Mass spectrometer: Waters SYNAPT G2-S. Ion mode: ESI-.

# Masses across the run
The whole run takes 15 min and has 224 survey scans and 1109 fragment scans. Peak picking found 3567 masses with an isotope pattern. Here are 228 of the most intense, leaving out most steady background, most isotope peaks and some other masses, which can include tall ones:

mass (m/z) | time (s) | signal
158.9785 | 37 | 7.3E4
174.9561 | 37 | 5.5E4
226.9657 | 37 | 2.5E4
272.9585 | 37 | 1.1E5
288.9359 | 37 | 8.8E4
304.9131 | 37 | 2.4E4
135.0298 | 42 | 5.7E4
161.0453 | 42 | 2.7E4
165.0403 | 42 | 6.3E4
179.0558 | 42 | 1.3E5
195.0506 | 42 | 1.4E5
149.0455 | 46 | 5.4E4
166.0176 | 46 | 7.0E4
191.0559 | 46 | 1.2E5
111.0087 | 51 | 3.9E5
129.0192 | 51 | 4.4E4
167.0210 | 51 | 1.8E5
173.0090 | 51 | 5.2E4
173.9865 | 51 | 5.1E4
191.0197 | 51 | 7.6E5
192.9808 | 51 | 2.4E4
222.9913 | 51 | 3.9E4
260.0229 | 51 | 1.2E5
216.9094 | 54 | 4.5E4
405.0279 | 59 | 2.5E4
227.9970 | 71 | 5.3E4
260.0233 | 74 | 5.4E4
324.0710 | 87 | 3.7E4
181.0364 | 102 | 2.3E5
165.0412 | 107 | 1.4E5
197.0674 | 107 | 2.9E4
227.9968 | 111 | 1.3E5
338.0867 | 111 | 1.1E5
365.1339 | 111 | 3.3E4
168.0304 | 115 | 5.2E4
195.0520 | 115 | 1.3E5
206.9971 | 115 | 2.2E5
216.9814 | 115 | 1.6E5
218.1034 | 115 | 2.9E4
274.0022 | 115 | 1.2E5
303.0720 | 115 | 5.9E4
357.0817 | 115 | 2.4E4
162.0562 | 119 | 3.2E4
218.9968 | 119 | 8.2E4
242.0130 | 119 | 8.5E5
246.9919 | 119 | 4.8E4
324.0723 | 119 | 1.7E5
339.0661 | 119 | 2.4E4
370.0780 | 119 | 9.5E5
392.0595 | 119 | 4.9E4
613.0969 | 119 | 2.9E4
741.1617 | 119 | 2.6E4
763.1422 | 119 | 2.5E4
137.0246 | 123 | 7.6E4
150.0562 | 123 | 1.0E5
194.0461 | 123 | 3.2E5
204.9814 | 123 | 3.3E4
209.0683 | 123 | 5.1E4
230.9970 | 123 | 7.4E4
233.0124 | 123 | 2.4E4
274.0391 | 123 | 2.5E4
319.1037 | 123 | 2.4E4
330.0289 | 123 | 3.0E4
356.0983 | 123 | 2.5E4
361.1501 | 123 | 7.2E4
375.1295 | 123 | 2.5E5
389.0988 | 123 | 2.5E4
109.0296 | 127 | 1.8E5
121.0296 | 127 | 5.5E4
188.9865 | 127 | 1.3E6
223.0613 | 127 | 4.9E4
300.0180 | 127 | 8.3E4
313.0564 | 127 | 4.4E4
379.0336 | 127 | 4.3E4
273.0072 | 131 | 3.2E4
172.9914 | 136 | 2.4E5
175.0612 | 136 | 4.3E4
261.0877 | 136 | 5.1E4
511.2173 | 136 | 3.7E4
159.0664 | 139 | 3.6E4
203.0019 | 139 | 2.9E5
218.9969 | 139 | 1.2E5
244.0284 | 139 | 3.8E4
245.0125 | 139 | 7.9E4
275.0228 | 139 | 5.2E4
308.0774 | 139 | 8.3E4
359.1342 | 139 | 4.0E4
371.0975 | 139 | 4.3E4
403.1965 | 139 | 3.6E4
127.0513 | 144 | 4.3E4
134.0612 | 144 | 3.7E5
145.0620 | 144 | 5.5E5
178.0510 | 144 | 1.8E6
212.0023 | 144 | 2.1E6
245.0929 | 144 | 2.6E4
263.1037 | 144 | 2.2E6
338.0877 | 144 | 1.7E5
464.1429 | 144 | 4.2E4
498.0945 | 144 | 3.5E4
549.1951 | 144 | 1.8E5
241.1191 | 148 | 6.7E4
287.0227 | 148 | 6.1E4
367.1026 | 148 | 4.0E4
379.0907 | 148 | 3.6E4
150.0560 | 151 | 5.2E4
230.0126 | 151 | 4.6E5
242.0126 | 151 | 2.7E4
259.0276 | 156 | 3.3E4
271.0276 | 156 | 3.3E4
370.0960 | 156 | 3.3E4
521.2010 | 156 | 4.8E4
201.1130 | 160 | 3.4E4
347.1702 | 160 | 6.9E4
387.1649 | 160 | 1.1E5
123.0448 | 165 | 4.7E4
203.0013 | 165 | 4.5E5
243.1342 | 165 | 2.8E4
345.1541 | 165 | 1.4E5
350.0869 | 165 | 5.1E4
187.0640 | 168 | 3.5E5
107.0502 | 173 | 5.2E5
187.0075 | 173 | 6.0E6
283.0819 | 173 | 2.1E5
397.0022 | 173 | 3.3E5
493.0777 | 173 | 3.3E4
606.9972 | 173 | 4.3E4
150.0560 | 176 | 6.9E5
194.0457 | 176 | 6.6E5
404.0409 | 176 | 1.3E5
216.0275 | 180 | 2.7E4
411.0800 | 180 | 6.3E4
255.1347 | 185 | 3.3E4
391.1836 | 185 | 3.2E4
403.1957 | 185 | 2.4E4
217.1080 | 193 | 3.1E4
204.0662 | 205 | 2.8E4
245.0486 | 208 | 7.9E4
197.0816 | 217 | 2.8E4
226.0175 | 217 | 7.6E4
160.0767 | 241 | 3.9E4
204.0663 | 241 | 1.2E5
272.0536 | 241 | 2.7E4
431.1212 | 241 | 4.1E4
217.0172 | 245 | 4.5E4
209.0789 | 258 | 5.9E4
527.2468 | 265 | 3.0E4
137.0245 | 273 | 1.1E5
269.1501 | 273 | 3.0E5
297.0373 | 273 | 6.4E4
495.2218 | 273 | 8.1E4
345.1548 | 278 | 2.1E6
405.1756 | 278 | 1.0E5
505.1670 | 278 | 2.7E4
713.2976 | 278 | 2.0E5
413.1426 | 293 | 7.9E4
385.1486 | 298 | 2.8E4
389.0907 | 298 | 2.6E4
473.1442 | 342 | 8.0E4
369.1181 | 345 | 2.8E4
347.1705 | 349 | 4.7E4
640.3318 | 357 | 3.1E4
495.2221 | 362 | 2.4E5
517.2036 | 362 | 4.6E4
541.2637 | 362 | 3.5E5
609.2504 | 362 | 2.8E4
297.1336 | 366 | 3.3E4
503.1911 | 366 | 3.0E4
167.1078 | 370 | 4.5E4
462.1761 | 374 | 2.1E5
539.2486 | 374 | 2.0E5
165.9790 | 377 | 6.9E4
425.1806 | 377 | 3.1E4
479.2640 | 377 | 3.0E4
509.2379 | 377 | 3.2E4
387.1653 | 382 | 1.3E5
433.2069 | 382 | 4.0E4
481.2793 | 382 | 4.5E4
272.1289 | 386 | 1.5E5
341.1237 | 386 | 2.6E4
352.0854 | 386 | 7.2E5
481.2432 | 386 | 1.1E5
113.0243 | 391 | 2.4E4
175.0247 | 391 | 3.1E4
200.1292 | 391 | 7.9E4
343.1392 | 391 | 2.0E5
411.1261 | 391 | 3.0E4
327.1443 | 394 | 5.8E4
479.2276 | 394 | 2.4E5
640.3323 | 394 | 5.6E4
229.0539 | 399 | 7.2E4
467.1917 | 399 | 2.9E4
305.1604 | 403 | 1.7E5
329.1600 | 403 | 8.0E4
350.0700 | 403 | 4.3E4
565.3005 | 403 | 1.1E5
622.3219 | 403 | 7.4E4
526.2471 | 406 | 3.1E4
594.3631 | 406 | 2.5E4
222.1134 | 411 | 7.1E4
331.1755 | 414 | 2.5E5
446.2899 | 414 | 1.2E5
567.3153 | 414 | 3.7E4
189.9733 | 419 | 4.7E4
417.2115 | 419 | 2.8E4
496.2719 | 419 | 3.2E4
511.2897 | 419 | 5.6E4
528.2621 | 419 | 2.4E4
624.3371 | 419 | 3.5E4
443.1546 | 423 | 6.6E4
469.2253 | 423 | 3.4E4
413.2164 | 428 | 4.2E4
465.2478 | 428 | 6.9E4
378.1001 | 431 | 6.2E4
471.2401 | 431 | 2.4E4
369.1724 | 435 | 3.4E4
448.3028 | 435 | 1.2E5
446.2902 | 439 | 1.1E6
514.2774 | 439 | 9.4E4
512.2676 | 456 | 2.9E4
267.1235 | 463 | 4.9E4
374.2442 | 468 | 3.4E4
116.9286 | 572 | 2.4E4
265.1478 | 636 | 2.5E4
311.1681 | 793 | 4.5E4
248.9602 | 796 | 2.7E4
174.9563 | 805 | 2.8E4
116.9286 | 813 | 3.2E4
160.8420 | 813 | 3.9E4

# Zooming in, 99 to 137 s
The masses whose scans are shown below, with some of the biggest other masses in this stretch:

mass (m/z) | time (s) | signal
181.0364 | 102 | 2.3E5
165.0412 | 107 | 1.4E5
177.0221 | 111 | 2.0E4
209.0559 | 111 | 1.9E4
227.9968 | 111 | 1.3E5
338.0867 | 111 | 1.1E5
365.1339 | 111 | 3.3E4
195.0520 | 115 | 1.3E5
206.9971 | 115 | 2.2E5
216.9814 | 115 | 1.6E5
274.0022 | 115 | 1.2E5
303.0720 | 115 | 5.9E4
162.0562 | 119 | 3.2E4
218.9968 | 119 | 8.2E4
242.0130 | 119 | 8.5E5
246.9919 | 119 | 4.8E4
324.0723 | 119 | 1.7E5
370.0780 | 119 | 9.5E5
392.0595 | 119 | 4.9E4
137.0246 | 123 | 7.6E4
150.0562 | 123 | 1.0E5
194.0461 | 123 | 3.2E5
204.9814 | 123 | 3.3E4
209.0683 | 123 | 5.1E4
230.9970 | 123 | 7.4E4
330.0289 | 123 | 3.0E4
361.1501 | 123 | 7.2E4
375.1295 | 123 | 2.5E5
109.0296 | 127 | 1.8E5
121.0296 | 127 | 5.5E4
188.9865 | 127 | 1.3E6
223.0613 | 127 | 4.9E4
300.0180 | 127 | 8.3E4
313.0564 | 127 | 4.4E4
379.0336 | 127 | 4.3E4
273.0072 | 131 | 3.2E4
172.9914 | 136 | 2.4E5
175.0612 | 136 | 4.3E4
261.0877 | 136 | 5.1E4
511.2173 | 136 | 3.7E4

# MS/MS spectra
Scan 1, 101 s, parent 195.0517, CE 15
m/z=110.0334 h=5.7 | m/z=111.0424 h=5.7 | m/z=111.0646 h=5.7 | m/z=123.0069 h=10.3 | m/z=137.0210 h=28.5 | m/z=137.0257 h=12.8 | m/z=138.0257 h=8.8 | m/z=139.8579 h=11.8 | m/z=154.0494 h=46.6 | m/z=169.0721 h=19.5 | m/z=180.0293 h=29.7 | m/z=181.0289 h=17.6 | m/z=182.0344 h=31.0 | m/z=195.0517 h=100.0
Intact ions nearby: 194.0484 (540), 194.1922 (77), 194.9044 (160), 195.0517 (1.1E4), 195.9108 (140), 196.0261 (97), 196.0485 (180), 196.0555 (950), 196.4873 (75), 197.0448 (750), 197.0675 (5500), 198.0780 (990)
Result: C7H7N4O3-; most likely C7H8N4O3 as [M-H]-. No structure assigned.

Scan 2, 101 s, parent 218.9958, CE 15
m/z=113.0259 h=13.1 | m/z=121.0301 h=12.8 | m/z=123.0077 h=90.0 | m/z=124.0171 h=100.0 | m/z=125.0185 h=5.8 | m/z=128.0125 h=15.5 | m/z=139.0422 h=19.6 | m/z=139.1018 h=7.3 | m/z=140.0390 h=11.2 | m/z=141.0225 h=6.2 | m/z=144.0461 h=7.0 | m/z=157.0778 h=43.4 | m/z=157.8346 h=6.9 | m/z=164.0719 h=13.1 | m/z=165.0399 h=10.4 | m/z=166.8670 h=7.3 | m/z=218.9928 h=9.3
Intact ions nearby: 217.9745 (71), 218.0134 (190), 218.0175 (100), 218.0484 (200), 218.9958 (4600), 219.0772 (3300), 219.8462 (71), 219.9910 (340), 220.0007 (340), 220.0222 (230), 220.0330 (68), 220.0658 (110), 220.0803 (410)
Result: C7H7O6S-; most likely C7H8O6S as [M-H]-. No structure assigned. Confidence 0.90. Class: Organic sulfuric acids and derivatives. A better scan would help confirm this.
Fragment ions:
- 113.0259 C5H5O3-
- 121.0301 C7H5O2- (loss of H2O4S)

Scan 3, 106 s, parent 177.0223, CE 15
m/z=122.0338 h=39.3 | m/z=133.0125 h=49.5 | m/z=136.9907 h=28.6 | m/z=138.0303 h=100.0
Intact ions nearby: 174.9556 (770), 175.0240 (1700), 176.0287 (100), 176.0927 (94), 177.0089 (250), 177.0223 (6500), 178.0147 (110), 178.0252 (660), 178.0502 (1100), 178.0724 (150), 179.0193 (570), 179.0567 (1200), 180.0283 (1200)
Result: Ion formula probably C6H7O6-. What was isolated is the M+2 isotope of that ion.

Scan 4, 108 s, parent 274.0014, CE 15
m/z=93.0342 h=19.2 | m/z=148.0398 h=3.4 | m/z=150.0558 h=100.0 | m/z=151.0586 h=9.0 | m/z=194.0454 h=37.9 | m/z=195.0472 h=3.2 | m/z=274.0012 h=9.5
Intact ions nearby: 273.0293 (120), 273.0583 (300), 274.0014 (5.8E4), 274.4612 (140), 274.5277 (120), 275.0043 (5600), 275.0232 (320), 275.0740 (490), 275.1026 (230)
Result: Ion formula C9H8NO7S-; adduct and structure open. Confidence 1.00.
Fragment ions:
- 93.0342 C6H5O-
- 150.0558 C8H8NO2-
- 194.0454 C9H8NO4- (loss of SO3)
- 274.0012 C9H8NO7S- (precursor)

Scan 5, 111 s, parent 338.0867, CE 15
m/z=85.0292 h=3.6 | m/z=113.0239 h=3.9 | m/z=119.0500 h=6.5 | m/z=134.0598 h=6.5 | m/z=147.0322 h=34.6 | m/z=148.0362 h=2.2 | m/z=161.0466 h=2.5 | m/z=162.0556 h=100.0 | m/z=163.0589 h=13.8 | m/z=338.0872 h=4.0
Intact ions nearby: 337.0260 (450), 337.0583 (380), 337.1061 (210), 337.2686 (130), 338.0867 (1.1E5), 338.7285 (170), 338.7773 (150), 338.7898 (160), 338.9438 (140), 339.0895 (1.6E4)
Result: C15H16NO8-; most likely C15H17NO8 as [M-H]-. No structure assigned. Confidence 0.79.
Fragment ions:
- 119.0500 C8H7O-
- 162.0556 C9H8NO2-
- 338.0872 C15H16NO8- (precursor)
Possible structures for C15H17NO8 [M-H]- (probability):
- 0.14 CC1C(=O)Nc2ccc(OC3OC(C(=O)O)C(O)C(O)C3O)cc21 (in silico)
- 0.86 none of these

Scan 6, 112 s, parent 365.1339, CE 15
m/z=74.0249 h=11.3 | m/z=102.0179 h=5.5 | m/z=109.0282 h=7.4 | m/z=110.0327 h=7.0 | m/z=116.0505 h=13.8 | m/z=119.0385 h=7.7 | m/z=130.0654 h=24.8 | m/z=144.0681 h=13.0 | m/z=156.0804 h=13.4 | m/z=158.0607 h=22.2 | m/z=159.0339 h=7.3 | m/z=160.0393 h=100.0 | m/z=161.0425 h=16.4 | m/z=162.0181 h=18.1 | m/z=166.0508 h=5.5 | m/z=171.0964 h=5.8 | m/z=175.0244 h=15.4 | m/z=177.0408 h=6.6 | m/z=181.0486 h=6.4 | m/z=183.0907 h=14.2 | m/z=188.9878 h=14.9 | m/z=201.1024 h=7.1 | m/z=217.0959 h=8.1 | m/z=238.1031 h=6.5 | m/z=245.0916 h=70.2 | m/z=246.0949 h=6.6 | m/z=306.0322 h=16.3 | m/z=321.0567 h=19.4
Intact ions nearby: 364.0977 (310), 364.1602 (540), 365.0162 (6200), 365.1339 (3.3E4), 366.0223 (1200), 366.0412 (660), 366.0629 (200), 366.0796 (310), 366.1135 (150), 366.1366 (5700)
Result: Likely Tryptophan 2-C-mannoside, NC(Cc1c(C2OC(CO)C(O)C(O)C2O)[nH]c2ccccc12)C(=O)O or a close isomer (C17H22N2O7, [M-H]-). A better scan would help confirm this. Confidence 0.70.
Fragment ions:
- 74.0249 C2H4NO2-
- 116.0505 C8H6N-
- 130.0654 C9H8N-
- 144.0681 C6H10NO3-
- 158.0607 C10H8NO-
- 160.0393 C9H6NO2-
- 166.0508 C8H8NO3-
- 175.0244 C6H7O6-
- 177.0408 C6H9O6-
- 201.1024 C12H13N2O-
- 245.0916 C13H13N2O3-
Possible structures for C17H22N2O7 [M-H]- (probability):
- 0.07 Tryptophan 2-C-mannoside, NC(Cc1c(C2OC(CO)C(O)C(O)C2O)[nH]c2ccccc12)C(=O)O
- 0.04 O=C(O)C1Cc2c([nH]c3ccccc23)C(C(O)C(O)C(O)C(O)CO)N1
- 0.89 none of these

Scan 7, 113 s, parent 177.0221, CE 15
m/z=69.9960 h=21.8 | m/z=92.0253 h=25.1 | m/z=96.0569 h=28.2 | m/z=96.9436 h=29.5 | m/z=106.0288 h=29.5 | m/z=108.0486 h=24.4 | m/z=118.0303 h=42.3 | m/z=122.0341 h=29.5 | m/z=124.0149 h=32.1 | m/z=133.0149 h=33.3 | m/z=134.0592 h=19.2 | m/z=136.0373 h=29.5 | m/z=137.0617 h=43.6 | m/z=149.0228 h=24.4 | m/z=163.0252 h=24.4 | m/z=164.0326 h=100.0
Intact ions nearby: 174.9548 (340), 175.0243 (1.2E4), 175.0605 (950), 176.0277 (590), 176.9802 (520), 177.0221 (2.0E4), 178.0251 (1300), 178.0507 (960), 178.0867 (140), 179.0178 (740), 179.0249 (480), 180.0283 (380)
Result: Ion formula probably C6H7O6-. What was isolated is the M+2 isotope of that ion.

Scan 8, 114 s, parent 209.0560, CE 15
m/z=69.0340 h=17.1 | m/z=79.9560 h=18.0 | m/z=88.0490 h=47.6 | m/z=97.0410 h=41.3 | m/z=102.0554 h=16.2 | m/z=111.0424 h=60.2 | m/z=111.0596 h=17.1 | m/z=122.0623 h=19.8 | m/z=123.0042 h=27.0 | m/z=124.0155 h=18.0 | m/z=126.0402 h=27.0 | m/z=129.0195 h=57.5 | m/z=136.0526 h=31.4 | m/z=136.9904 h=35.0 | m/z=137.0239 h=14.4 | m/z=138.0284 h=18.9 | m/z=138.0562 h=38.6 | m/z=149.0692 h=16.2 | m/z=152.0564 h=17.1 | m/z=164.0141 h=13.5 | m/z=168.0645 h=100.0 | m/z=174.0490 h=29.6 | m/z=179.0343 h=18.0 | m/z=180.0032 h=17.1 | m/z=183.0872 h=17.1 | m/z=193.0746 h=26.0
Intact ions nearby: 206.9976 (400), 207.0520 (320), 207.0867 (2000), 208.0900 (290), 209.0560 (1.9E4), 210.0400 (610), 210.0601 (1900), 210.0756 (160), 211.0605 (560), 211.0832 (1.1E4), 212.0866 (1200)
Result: No confident formula. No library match.

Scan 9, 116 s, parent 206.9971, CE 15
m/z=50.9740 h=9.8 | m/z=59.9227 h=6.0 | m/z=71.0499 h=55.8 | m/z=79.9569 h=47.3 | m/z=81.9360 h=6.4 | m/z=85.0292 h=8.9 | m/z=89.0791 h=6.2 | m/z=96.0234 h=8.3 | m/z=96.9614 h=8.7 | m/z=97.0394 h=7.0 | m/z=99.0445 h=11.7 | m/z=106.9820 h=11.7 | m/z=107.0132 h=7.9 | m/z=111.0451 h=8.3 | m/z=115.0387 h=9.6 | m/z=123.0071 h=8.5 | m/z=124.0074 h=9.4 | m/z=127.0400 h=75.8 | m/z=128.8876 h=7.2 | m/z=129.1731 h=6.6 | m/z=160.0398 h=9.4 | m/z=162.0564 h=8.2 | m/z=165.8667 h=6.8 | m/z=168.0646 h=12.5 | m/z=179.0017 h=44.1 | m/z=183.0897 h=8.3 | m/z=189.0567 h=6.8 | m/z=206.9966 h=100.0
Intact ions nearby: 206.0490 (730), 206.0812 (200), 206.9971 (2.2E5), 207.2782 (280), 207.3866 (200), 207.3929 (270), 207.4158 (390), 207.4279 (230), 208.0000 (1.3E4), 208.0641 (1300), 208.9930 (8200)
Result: C6H7O6S-; most likely C6H8O6S as [M-H]-. No structure assigned. Confidence 0.77.
Fragment ions:
- 71.0499 C4H7O-
- 85.0292 C4H5O2-
- 96.9614 HO4S-
- 99.0445 C5H7O2-
- 106.9820 C2H3O3S-
- 111.0451 C6H7O2- (loss of O4S)
- 127.0400 C6H7O3- (loss of SO3)
- 179.0017 C5H7O5S- (loss of CO)
- 206.9966 C6H7O6S- (precursor)
Possible structures for C6H8O6S [M-H]- (probability):
- 0.15 furaneol sulfate, CC1=C(OS(=O)(=O)O)C(=O)C(C)O1
- 0.85 none of these

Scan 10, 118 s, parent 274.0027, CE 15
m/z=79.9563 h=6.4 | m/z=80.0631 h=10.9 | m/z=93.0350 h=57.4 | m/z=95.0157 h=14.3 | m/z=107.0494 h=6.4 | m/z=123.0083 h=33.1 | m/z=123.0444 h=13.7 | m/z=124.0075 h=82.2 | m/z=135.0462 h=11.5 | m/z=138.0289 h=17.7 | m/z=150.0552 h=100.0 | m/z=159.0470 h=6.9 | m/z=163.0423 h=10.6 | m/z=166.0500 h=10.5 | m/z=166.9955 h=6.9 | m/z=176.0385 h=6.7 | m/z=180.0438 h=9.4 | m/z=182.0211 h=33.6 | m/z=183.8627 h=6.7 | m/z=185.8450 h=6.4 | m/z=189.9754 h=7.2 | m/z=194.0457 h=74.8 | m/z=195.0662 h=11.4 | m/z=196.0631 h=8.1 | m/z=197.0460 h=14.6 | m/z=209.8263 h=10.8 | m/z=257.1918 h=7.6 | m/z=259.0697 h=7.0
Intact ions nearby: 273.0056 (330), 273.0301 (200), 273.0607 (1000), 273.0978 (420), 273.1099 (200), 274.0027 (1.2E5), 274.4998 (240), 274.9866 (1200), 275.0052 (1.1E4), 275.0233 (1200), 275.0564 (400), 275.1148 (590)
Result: Ion formula C9H8NO7S-; adduct and structure open. Confidence 0.97.
Fragment ions:
- 93.0350 C6H5O-
- 107.0494 C7H7O-
- 123.0444 C7H7O2-
- 135.0462 C8H7O2-
- 150.0552 C8H8NO2-
- 166.0500 C8H8NO3-
- 194.0457 C9H8NO4- (loss of SO3)

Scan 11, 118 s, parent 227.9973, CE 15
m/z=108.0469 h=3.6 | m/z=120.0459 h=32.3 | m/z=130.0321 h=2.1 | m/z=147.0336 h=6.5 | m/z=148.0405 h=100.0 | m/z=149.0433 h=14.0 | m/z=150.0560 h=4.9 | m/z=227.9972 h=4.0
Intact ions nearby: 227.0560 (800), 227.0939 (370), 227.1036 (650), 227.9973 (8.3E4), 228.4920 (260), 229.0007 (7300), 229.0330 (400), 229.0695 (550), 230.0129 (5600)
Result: C8H6NO5S-; most likely C8H7NO5S as [M-H]-. No structure assigned. Confidence 0.99.
Fragment ions:
- 120.0459 C7H6NO-
- 148.0405 C8H6NO2- (loss of SO3)
- 227.9972 C8H6NO5S- (precursor)
Possible structures for C8H7NO5S [M-H]- (probability):
- 0.22 (2-oxo-1,3-dihydroindol-5-yl) hydrogen sulfate, O=C1Cc2cc(OS(=O)(=O)O)ccc2N1
- 0.07 (5-hydroxy-1H-indol-6-yl) hydrogen sulfate, O=S(=O)(O)Oc1cc2[nH]ccc2cc1O
- 0.04 O=C1Cc2ccc(OS(=O)(=O)O)cc2N1 (in silico)
- 0.67 none of these

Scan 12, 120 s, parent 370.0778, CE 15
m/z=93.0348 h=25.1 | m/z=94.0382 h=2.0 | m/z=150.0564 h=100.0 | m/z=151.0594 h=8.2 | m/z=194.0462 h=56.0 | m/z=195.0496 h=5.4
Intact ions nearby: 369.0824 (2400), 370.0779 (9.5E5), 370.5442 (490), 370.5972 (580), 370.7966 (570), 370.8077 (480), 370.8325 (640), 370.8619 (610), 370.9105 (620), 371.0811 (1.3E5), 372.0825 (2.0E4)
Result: Ion formula C15H16NO10-; adduct and structure open. Confidence 1.00.
Fragment ions:
- 93.0348 C6H5O-
- 150.0564 C8H8NO2-
- 194.0462 C9H8NO4-

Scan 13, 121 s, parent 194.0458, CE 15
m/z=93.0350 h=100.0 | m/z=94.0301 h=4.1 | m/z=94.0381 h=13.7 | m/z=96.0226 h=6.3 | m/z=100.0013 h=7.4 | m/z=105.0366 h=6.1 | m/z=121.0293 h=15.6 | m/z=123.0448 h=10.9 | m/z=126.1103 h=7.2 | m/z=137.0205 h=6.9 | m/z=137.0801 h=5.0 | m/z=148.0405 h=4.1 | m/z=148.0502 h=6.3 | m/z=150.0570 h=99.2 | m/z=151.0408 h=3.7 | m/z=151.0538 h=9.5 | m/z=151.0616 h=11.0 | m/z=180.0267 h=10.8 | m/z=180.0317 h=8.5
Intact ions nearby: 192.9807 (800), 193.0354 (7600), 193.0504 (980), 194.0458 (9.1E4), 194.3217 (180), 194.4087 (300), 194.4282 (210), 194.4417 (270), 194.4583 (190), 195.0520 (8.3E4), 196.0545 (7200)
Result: Appears at about the same time as scan 12, whose fragments include this mass, so it may be a piece broken off in the ion source. Without that clue: [M-H]- of C9H9NO4. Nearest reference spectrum m-Hydroxyhippuric acid, O=C(O)CNC(=O)c1cccc(O)c1; the fit is partial, so an isomer is as likely. Ambiguous: Salicyluric acid (O=C(O)CNC(=O)c1ccccc1O) fits too.
Fragment ions:
- 93.0350 C6H5O-
- 121.0293 C7H5O2- (loss of C2H3NO2)
- 123.0448 C7H7O2- (loss of C2HNO2)
- 148.0405 C8H6NO2- (loss of CH2O2)
- 150.0570 C8H8NO2- (loss of CO2)

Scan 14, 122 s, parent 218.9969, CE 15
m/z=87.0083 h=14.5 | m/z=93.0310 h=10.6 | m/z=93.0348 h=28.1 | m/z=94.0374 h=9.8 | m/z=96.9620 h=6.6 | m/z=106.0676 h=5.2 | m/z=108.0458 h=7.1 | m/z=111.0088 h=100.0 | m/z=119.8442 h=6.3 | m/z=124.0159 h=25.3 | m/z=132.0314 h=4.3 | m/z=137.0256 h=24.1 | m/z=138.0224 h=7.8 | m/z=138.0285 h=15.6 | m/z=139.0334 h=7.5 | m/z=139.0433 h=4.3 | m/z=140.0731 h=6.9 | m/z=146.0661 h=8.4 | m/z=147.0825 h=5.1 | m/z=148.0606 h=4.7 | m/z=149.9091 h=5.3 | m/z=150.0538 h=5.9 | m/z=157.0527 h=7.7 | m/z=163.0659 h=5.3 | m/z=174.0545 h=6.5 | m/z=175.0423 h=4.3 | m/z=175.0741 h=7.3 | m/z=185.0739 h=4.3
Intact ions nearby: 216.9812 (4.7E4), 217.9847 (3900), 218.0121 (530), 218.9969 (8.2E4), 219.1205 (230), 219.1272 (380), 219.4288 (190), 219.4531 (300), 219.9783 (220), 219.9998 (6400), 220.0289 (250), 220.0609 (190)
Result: Ion formula probably C7H7O6S-. Confidence 0.71.
Fragment ions:
- 87.0083 C3H3O3-
- 93.0348 C6H5O-
- 111.0088 C5H3O3-
- 137.0256 C7H5O3- (loss of H2O3S)
Possible structures for C7H8O6S [M-H]- (probability):
- 0.06 2-methylpyrogallol sulfate, COc1c(O)cccc1OS(=O)(=O)O
- 0.05 Methylpyrogallol sulfate 2, COc1cccc(OS(=O)(=O)O)c1O
- 0.04 2-(furan-2-carbonyloxy)ethanesulfonic acid, O=C(OCCS(=O)(=O)O)c1ccco1
- 0.85 none of these

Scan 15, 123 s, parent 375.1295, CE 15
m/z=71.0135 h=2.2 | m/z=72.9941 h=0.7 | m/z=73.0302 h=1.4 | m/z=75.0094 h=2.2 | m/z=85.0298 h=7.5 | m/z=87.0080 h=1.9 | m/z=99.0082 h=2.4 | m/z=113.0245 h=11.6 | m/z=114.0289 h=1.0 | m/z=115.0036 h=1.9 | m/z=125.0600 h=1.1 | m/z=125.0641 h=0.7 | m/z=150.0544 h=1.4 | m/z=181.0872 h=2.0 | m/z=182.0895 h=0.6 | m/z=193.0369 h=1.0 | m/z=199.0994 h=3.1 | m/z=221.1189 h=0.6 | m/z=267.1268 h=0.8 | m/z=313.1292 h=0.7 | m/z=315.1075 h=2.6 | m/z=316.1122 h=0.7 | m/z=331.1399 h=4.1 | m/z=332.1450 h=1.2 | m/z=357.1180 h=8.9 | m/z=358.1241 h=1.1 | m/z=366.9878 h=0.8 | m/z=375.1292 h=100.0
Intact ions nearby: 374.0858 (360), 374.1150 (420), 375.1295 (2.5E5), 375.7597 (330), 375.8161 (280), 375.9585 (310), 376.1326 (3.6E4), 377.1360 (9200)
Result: Ion formula C16H23O10-; adduct and structure open. Confidence 1.00.
Fragment ions:
- 71.0135 C3H3O2-
- 72.9941 C2HO3-
- 73.0302 C3H5O2-
- 75.0094 C2H3O3-
- 85.0298 C4H5O2-
- 87.0080 C3H3O3-
- 99.0082 C4H3O3-
- 113.0245 C5H5O3-
- 115.0036 C4H3O4-
- 125.0600 C7H9O2-
- 181.0872 C10H13O3-
- 193.0369 C6H9O7-
- 199.0994 C10H15O4-
- 221.1189 C13H17O3-
- 313.1292 C15H21O7- (loss of CH2O3)
- 315.1075 C14H19O8- (loss of C2H4O2)
- 331.1399 C15H23O8- (loss of CO2)
- 357.1180 C16H21O9- (loss of H2O)
- 375.1292 C16H23O10- (precursor)

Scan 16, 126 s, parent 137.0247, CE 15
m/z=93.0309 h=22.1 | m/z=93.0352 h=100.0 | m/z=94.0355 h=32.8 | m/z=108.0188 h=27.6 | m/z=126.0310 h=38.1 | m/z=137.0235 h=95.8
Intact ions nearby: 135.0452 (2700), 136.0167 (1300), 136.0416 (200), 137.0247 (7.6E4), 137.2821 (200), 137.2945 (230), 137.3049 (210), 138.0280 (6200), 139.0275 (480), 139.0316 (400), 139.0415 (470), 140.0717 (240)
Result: C7H5O3-; most likely C7H6O3 as [M-H]-. No structure assigned.

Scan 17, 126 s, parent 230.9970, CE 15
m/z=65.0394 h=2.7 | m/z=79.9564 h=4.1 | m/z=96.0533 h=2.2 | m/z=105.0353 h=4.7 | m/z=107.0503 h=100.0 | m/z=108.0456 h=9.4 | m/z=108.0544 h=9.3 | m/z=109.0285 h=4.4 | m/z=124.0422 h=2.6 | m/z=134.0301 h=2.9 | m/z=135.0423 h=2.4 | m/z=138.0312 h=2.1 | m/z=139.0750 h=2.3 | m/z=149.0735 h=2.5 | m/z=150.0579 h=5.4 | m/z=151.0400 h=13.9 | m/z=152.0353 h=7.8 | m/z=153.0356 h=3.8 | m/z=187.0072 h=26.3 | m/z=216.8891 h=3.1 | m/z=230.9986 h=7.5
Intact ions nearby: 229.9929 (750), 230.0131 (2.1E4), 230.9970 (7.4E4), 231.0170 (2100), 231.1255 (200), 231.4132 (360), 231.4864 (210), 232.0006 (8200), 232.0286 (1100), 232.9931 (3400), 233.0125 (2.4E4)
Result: Likely 3-Hydroxyphenylaceitic acid sulfate, O=C(O)Cc1cccc(OS(=O)(=O)O)c1 (C8H8O6S, [M-H]-). Confidence 0.72.
Fragment ions:
- 105.0353 C7H5O-
- 107.0503 C7H7O-
- 109.0285 C6H5O2-
- 151.0400 C8H7O3- (piece *Oc1cccc(CC(=O)O)c1)
- 187.0072 C7H7O4S- (loss of CO2)
- 230.9986 C8H7O6S- (precursor)
Possible structures for C8H8O6S [M-H]- (probability):
- 0.72 3-Hydroxyphenylaceitic acid sulfate, O=C(O)Cc1cccc(OS(=O)(=O)O)c1
- 0.28 none of these

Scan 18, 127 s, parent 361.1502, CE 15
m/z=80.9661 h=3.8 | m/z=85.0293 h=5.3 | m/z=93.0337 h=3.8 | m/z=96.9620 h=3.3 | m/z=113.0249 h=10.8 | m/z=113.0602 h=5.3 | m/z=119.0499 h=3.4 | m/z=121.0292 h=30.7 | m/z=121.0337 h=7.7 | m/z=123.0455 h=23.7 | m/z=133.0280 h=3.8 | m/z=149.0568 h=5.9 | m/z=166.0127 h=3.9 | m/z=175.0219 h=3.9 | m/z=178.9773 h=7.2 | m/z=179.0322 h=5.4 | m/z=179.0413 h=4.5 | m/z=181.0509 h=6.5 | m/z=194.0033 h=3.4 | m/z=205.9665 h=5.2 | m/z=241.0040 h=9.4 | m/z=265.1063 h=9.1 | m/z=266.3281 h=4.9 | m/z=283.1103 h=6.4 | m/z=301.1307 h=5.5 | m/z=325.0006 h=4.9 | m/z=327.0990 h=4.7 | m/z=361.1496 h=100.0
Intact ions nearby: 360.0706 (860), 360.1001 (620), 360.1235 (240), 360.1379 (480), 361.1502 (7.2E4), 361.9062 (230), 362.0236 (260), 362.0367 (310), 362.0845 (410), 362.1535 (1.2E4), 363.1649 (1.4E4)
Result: Ion formula probably C16H25O9-. Confidence 0.62.
Fragment ions:
- 85.0293 C4H5O2-
- 93.0337 C6H5O-
- 113.0249 C5H5O3-
- 113.0602 C6H9O2-
- 119.0499 C8H7O-
- 121.0292 C7H5O2-
- 123.0455 C7H7O2-
- 181.0509 C9H9O4-
- 265.1063 C14H17O5-
- 301.1307 C14H21O7- (loss of C2H4O2)
- 361.1496 C16H25O9- (precursor)

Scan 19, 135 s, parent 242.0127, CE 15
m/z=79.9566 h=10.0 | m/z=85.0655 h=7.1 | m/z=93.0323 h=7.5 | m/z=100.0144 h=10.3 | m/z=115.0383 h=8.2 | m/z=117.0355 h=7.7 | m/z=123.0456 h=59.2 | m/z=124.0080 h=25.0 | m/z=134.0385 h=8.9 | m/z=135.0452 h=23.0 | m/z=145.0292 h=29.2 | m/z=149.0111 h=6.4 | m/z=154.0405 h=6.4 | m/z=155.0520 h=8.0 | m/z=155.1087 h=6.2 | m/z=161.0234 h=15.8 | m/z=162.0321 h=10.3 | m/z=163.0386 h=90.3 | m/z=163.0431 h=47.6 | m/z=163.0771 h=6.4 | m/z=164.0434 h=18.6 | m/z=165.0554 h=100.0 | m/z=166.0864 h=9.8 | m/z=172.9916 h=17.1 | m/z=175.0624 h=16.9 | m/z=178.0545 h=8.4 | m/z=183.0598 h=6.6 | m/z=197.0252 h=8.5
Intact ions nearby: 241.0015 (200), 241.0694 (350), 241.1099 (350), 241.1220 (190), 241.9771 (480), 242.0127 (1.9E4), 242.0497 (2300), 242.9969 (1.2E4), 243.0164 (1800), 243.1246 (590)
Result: Ion formula probably C9H8NO5S-.

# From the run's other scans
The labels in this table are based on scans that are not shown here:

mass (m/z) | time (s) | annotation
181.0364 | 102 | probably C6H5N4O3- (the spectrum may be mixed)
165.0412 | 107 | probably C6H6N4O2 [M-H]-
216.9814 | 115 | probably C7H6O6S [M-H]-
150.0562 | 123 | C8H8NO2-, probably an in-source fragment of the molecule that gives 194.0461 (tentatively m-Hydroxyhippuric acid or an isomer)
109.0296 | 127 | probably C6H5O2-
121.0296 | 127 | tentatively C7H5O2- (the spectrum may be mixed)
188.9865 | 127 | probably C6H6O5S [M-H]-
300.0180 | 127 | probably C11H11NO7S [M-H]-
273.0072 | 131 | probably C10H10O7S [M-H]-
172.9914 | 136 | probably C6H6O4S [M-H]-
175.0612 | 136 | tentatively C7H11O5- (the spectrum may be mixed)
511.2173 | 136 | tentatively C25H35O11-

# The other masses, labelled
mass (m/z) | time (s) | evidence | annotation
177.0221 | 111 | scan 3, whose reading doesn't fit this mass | unassigned
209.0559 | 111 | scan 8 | unassigned
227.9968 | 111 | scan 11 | probably C8H7NO5S [M-H]-
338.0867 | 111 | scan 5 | probably C15H17NO8 [M-H]-
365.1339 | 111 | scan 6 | likely Tryptophan 2-C-mannoside or an isomer, C17H22N2O7 [M-H]-
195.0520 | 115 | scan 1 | probably C7H8N4O3 [M-H]-
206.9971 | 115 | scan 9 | probably C6H8O6S [M-H]-
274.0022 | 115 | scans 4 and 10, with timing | probably [M+HCOO]- of the molecule that gives 227.9968 (C8H7NO5S)
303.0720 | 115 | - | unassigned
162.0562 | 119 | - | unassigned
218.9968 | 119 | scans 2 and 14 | probably C7H8O6S [M-H]-
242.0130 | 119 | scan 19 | tentatively C9H8NO5S-
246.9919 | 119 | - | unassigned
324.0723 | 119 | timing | probably [M-H]- of the molecule that gives 370.0780 (C14H15NO8)
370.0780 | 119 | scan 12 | C15H16NO10-, which with 324.0723 and 392.0595 fits [M+HCOO]- of C14H15NO8
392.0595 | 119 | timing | probably [M-H+HCOONa]- of the molecule that gives 370.0780 (C14H15NO8)
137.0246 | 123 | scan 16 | probably C7H6O3 [M-H]-
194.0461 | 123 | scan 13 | tentatively m-Hydroxyhippuric acid or an isomer, C9H9NO4 [M-H]-
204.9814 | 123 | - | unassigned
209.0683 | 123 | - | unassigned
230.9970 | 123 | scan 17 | likely 3-Hydroxyphenylaceitic acid sulfate, C8H8O6S [M-H]-
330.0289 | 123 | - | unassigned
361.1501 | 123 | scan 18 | tentatively C16H25O9-
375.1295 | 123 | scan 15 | C16H23O10-
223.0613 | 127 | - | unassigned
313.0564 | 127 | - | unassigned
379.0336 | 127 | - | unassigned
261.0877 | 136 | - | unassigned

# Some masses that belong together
- At 111 s, 2 masses probably come from one molecule, C8H7NO5S: 227.9968 [M-H]- and 274.0022 [M+HCOO]-.
- At 119 s, 3 masses probably come from one molecule, C14H15NO8: 370.0780 [M+HCOO]-, 324.0723 [M-H]- and 392.0595 [M-H+HCOONa]-.
- At 123 s, 2 masses probably come from one molecule, tentatively m-Hydroxyhippuric acid or an isomer (C9H9NO4): 194.0461 [M-H]- and 150.0562 fragment.